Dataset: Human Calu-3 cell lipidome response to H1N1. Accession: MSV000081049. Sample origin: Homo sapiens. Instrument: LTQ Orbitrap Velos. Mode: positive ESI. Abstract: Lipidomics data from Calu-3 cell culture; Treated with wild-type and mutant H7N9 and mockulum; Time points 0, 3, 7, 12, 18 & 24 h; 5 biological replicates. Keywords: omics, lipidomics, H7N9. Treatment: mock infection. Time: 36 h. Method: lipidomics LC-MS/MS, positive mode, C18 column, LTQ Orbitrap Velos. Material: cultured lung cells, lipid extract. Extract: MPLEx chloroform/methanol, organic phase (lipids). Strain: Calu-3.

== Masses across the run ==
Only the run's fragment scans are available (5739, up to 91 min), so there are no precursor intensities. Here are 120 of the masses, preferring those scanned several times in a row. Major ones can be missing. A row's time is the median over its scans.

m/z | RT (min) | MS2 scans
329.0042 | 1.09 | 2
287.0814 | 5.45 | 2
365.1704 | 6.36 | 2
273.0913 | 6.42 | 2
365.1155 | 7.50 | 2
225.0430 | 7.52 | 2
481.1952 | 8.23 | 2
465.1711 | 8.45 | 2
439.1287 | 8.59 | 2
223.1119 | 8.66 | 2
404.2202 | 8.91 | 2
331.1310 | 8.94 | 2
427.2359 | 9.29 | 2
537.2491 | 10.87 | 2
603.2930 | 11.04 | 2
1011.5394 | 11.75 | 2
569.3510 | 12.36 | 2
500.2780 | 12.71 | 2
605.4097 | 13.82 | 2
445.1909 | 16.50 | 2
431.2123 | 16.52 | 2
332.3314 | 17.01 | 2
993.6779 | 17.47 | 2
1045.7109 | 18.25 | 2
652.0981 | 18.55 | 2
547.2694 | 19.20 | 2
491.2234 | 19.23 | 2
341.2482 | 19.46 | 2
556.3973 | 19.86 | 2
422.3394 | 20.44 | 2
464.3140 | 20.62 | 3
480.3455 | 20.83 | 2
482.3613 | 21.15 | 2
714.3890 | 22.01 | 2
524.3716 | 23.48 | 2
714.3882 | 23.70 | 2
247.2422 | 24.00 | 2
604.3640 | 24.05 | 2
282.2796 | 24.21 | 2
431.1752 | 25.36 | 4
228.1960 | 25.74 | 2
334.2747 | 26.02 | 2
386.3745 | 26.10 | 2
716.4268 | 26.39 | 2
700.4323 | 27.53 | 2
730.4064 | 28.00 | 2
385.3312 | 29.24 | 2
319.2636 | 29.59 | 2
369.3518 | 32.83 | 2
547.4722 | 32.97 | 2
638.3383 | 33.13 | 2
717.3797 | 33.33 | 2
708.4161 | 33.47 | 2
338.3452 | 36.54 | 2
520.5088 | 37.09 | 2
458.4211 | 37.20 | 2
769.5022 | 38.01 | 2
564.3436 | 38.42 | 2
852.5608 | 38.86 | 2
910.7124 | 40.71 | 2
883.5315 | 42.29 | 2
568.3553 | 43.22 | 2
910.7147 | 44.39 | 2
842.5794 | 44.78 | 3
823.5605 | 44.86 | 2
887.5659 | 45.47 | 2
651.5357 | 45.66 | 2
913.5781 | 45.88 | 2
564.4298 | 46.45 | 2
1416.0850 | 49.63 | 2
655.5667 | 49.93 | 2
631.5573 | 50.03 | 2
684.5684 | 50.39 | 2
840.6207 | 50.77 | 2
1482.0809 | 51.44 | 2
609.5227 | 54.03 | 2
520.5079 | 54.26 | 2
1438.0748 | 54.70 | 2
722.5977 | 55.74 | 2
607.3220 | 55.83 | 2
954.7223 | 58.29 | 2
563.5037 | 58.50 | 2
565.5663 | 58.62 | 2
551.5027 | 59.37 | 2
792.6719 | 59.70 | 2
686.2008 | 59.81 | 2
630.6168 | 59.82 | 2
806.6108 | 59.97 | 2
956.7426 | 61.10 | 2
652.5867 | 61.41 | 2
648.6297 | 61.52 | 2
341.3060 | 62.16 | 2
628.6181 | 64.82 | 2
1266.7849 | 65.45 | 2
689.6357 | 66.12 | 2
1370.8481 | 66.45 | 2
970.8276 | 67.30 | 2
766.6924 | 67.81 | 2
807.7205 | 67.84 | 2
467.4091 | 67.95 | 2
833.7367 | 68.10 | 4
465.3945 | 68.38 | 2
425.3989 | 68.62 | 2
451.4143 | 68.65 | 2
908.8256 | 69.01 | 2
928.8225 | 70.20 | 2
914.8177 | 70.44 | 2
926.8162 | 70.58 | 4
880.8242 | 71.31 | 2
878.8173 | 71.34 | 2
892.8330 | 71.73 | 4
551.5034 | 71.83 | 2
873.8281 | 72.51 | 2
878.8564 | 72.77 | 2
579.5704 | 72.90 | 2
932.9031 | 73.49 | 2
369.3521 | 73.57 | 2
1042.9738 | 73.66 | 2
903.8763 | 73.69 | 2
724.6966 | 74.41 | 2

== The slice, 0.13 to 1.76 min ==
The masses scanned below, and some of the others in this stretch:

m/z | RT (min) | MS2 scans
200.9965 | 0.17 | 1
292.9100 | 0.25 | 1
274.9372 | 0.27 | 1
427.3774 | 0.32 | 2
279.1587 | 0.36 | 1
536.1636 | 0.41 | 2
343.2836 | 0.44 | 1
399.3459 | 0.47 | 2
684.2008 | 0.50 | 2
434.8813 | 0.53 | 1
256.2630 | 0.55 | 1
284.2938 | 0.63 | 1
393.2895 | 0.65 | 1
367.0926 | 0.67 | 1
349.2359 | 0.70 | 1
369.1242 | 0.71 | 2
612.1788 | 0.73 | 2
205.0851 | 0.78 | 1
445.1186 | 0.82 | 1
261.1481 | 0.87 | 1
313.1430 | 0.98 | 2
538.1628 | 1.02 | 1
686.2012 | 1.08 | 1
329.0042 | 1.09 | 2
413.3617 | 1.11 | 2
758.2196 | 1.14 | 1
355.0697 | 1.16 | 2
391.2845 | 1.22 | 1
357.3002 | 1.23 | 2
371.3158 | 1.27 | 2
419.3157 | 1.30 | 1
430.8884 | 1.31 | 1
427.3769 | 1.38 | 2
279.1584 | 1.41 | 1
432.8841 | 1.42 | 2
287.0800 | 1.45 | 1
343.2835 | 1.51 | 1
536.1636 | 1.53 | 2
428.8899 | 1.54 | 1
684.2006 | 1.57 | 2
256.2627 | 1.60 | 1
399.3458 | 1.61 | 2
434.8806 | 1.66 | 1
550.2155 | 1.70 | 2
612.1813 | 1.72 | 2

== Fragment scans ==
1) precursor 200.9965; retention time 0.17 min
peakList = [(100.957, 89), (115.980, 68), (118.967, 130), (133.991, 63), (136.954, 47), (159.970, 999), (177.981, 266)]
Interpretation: Reads as inorganic or metal-containing ion. Confidence 0.80.

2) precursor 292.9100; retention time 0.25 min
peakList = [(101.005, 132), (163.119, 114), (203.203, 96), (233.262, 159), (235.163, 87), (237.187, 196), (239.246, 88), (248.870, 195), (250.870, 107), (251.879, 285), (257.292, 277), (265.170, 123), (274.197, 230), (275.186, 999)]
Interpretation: Reads as inorganic or metal-containing ion. A better scan would help confirm this. Confidence 0.71.

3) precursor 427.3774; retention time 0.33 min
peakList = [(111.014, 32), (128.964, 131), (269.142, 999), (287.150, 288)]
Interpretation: The ion is C26H51O4+. A better scan would help confirm this. Some main peaks are unassigned, so the spectrum may be mixed.

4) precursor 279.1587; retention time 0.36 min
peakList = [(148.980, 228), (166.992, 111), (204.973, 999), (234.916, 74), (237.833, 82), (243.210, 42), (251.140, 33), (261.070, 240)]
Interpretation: Tentative composition C16H23O4+. A better scan would help confirm this. Some main peaks are unassigned, so the spectrum may be mixed.

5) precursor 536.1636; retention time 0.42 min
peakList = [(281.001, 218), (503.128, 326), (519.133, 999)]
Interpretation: Reads as siloxane background ion. A better scan would help confirm this. Confidence 0.93.

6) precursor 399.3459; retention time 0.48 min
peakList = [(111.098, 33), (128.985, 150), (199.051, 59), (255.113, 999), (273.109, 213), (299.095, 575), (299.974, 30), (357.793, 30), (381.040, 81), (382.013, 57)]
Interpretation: The ion is C24H47O4+. A better scan would help confirm this. Some main peaks are unassigned, so the spectrum may be mixed.

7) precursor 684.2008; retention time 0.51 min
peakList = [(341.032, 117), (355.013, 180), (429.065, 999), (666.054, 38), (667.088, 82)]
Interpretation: Reads as siloxane background ion. A better scan would help confirm this. Confidence 0.93.

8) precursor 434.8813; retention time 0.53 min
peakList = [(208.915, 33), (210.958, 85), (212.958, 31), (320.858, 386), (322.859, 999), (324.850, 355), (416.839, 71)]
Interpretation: Reads as inorganic or metal-containing ion. Confidence 0.80.

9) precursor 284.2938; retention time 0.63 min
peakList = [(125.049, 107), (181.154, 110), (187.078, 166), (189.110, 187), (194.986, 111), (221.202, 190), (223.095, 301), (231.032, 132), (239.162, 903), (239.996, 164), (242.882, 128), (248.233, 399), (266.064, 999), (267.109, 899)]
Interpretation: Tentative composition C18H38NO+. A better scan would help confirm this. Some main peaks are unassigned, so the spectrum may be mixed.

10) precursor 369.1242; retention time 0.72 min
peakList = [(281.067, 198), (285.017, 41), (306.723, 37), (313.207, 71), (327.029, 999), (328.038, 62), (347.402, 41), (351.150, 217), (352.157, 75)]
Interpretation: Tentative composition C21H22O4P+. A better scan would help confirm this. Some main peaks are unassigned, so the spectrum may be mixed.

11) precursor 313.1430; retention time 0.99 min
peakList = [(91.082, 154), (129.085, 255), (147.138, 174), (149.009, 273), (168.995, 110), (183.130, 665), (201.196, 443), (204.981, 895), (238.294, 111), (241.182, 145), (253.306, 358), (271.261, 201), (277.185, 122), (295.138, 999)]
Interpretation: Tentative composition C19H21O4+. A better scan would help confirm this. Some main peaks are unassigned, so the spectrum may be mixed.

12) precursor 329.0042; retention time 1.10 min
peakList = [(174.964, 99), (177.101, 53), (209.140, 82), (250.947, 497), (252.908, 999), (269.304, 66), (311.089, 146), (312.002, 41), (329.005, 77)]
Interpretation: The ion is C10H14KN2O4S2+. A better scan would help confirm this. Some main peaks are unassigned, so the spectrum may be mixed.

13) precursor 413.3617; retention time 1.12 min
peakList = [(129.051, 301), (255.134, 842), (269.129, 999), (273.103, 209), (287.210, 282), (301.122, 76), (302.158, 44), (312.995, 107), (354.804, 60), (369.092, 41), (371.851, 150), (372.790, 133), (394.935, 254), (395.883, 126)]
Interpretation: Tentative composition C25H49O4+. A better scan would help confirm this. Some main peaks are unassigned, so the spectrum may be mixed.

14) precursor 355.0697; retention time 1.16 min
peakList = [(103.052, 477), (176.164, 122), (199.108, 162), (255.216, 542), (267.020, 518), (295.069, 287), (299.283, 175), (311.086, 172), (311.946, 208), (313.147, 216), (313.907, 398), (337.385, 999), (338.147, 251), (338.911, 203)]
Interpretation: Reads as siloxane background ion. A better scan would help confirm this. Confidence 0.93.

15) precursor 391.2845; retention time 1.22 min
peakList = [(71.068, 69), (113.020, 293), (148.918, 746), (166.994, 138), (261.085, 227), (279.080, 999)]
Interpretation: Tentative composition C24H39O4+. A better scan would help confirm this. Some main peaks are unassigned, so the spectrum may be mixed.

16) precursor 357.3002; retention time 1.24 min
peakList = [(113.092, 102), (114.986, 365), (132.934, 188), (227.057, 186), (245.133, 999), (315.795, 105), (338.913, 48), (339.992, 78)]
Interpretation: The ion is C21H41O4+. A better scan would help confirm this. Some main peaks are unassigned, so the spectrum may be mixed.

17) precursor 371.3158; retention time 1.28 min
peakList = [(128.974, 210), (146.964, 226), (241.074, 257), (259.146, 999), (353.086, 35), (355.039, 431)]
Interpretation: The ion is C22H43O4+. A better scan would help confirm this. Some main peaks are unassigned, so the spectrum may be mixed.

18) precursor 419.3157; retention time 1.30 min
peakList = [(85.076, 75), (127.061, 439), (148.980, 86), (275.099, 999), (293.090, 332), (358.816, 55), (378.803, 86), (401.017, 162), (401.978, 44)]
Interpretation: Tentative composition C26H43O4+. A better scan would help confirm this. Some main peaks are unassigned, so the spectrum may be mixed.

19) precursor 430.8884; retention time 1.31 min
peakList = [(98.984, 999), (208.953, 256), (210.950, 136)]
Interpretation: Reads as inorganic or metal-containing ion. Confidence 0.80.

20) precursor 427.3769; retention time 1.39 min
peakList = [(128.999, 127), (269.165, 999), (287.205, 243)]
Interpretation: The ion is C26H51O4+. A better scan would help confirm this. Some main peaks are unassigned, so the spectrum may be mixed.

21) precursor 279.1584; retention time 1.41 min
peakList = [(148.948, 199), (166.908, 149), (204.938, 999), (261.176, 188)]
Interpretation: Tentative composition C16H23O4+. A better scan would help confirm this. Some main peaks are unassigned, so the spectrum may be mixed.

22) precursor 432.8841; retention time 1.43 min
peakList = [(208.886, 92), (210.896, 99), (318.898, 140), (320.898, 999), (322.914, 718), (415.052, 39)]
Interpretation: Reads as inorganic or metal-containing ion. A better scan would help confirm this. Confidence 0.74.

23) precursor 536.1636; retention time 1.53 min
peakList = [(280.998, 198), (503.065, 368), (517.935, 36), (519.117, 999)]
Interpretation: Reads as siloxane background ion. A better scan would help confirm this. Confidence 0.93.

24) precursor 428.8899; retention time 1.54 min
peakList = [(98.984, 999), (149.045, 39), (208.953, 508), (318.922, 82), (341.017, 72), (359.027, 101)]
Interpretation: [M+H]+ of C9H15Cl6O4P; probably Tris(1,3-dichloro-2-propyl) phosphate, O=P(OC(CCl)CCl)(OC(CCl)CCl)OC(CCl)CCl or a near isomer. Confidence 0.77. Likely class: Organic phosphoric acids and derivatives.
Peaks:
  m/z 208.953 C3H8Cl2O4P+
Possible structures for C9H15Cl6O4P [M+H]+ (probability):
  Tris(1,3-dichloro-2-propyl) phosphate, O=P(OC(CCl)CCl)(OC(CCl)CCl)OC(CCl)CCl 0.40
  not listed 0.60

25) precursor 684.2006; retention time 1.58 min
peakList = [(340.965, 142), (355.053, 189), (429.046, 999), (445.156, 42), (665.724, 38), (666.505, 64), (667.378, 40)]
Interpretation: Reads as siloxane background ion. A better scan would help confirm this. Confidence 0.93.

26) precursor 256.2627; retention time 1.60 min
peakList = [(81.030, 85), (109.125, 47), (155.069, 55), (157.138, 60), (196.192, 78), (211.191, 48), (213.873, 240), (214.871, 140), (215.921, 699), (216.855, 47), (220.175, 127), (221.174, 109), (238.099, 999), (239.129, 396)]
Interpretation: Tentative composition C16H34NO+. A better scan would help confirm this. Some main peaks are unassigned, so the spectrum may be mixed.

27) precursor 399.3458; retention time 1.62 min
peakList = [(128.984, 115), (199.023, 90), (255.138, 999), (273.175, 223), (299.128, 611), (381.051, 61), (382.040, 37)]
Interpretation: The ion is C24H47O4+. A better scan would help confirm this. Some main peaks are unassigned, so the spectrum may be mixed.

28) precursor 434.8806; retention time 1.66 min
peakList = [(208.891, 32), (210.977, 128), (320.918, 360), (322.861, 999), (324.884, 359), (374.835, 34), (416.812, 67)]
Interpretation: Reads as inorganic or metal-containing ion. A better scan would help confirm this. Confidence 0.55.

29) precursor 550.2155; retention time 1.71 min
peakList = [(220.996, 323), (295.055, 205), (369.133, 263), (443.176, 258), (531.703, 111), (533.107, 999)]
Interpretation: Reads as siloxane background ion. A better scan would help confirm this. Confidence 0.93.

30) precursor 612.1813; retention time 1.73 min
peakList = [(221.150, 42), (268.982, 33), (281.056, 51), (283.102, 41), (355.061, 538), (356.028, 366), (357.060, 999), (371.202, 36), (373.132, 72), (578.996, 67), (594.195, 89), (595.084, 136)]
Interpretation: Reads as siloxane background ion. A better scan would help confirm this. Confidence 0.93.

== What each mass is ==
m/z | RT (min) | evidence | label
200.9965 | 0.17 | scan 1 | probably an inorganic or metal-containing ion
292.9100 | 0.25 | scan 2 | probably an inorganic or metal-containing ion
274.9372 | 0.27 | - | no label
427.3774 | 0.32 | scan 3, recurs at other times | probably C26H51O4+ (the spectrum may be mixed) (perhaps background, or a peak's tail)
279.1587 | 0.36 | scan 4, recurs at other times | tentatively C16H23O4+ (the spectrum may be mixed) (perhaps background, or a peak's tail)
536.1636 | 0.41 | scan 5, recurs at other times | probably a siloxane background ion (perhaps background, or a peak's tail)
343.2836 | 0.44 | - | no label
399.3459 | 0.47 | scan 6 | probably C24H47O4+ (the spectrum may be mixed)
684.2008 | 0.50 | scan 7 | probably a siloxane background ion
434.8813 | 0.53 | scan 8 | probably an inorganic or metal-containing ion
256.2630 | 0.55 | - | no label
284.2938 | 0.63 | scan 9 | tentatively C18H38NO+ (the spectrum may be mixed)
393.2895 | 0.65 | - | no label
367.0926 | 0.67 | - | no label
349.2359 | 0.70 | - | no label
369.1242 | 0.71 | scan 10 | tentatively C21H22O4P+ (the spectrum may be mixed)
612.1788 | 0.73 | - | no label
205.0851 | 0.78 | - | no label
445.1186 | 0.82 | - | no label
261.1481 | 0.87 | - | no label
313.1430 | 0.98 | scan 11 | tentatively C19H21O4+ (the spectrum may be mixed)
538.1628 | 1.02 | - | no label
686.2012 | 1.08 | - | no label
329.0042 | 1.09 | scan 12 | probably C10H14KN2O4S2+ (the spectrum may be mixed)
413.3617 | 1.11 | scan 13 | tentatively C25H49O4+ (the spectrum may be mixed)
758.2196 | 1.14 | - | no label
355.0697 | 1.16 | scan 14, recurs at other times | probably a siloxane background ion (perhaps background, or a peak's tail)
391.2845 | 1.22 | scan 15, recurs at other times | tentatively C24H39O4+ (the spectrum may be mixed) (perhaps background, or a peak's tail)
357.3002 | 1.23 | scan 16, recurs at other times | probably C21H41O4+ (the spectrum may be mixed) (perhaps background, or a peak's tail)
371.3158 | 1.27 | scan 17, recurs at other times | probably C22H43O4+ (the spectrum may be mixed) (perhaps background, or a peak's tail)
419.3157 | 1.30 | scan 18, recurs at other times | tentatively C26H43O4+ (the spectrum may be mixed) (perhaps background, or a peak's tail)
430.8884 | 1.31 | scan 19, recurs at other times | probably an inorganic or metal-containing ion (perhaps background, or a peak's tail)
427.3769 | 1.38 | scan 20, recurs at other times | probably C26H51O4+ (the spectrum may be mixed) (perhaps background, or a peak's tail)
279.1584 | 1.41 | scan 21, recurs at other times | tentatively C16H23O4+ (the spectrum may be mixed) (perhaps background, or a peak's tail)
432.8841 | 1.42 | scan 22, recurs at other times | probably an inorganic or metal-containing ion (perhaps background, or a peak's tail)
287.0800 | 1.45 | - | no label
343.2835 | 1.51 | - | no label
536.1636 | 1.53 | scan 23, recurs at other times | probably a siloxane background ion (perhaps background, or a peak's tail)
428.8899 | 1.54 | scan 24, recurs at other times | likely Tris(1,3-dichloro-2-propyl) phosphate or an isomer, C9H15Cl6O4P [M+H]+, usually a lab contaminant (perhaps background, or a peak's tail)
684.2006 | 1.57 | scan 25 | probably a siloxane background ion
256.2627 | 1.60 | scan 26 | tentatively C16H34NO+ (the spectrum may be mixed)
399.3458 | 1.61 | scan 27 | probably C24H47O4+ (the spectrum may be mixed)
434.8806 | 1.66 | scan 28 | probably an inorganic or metal-containing ion
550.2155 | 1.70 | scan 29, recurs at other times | probably a siloxane background ion (perhaps background, or a peak's tail)
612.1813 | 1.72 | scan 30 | probably a siloxane background ion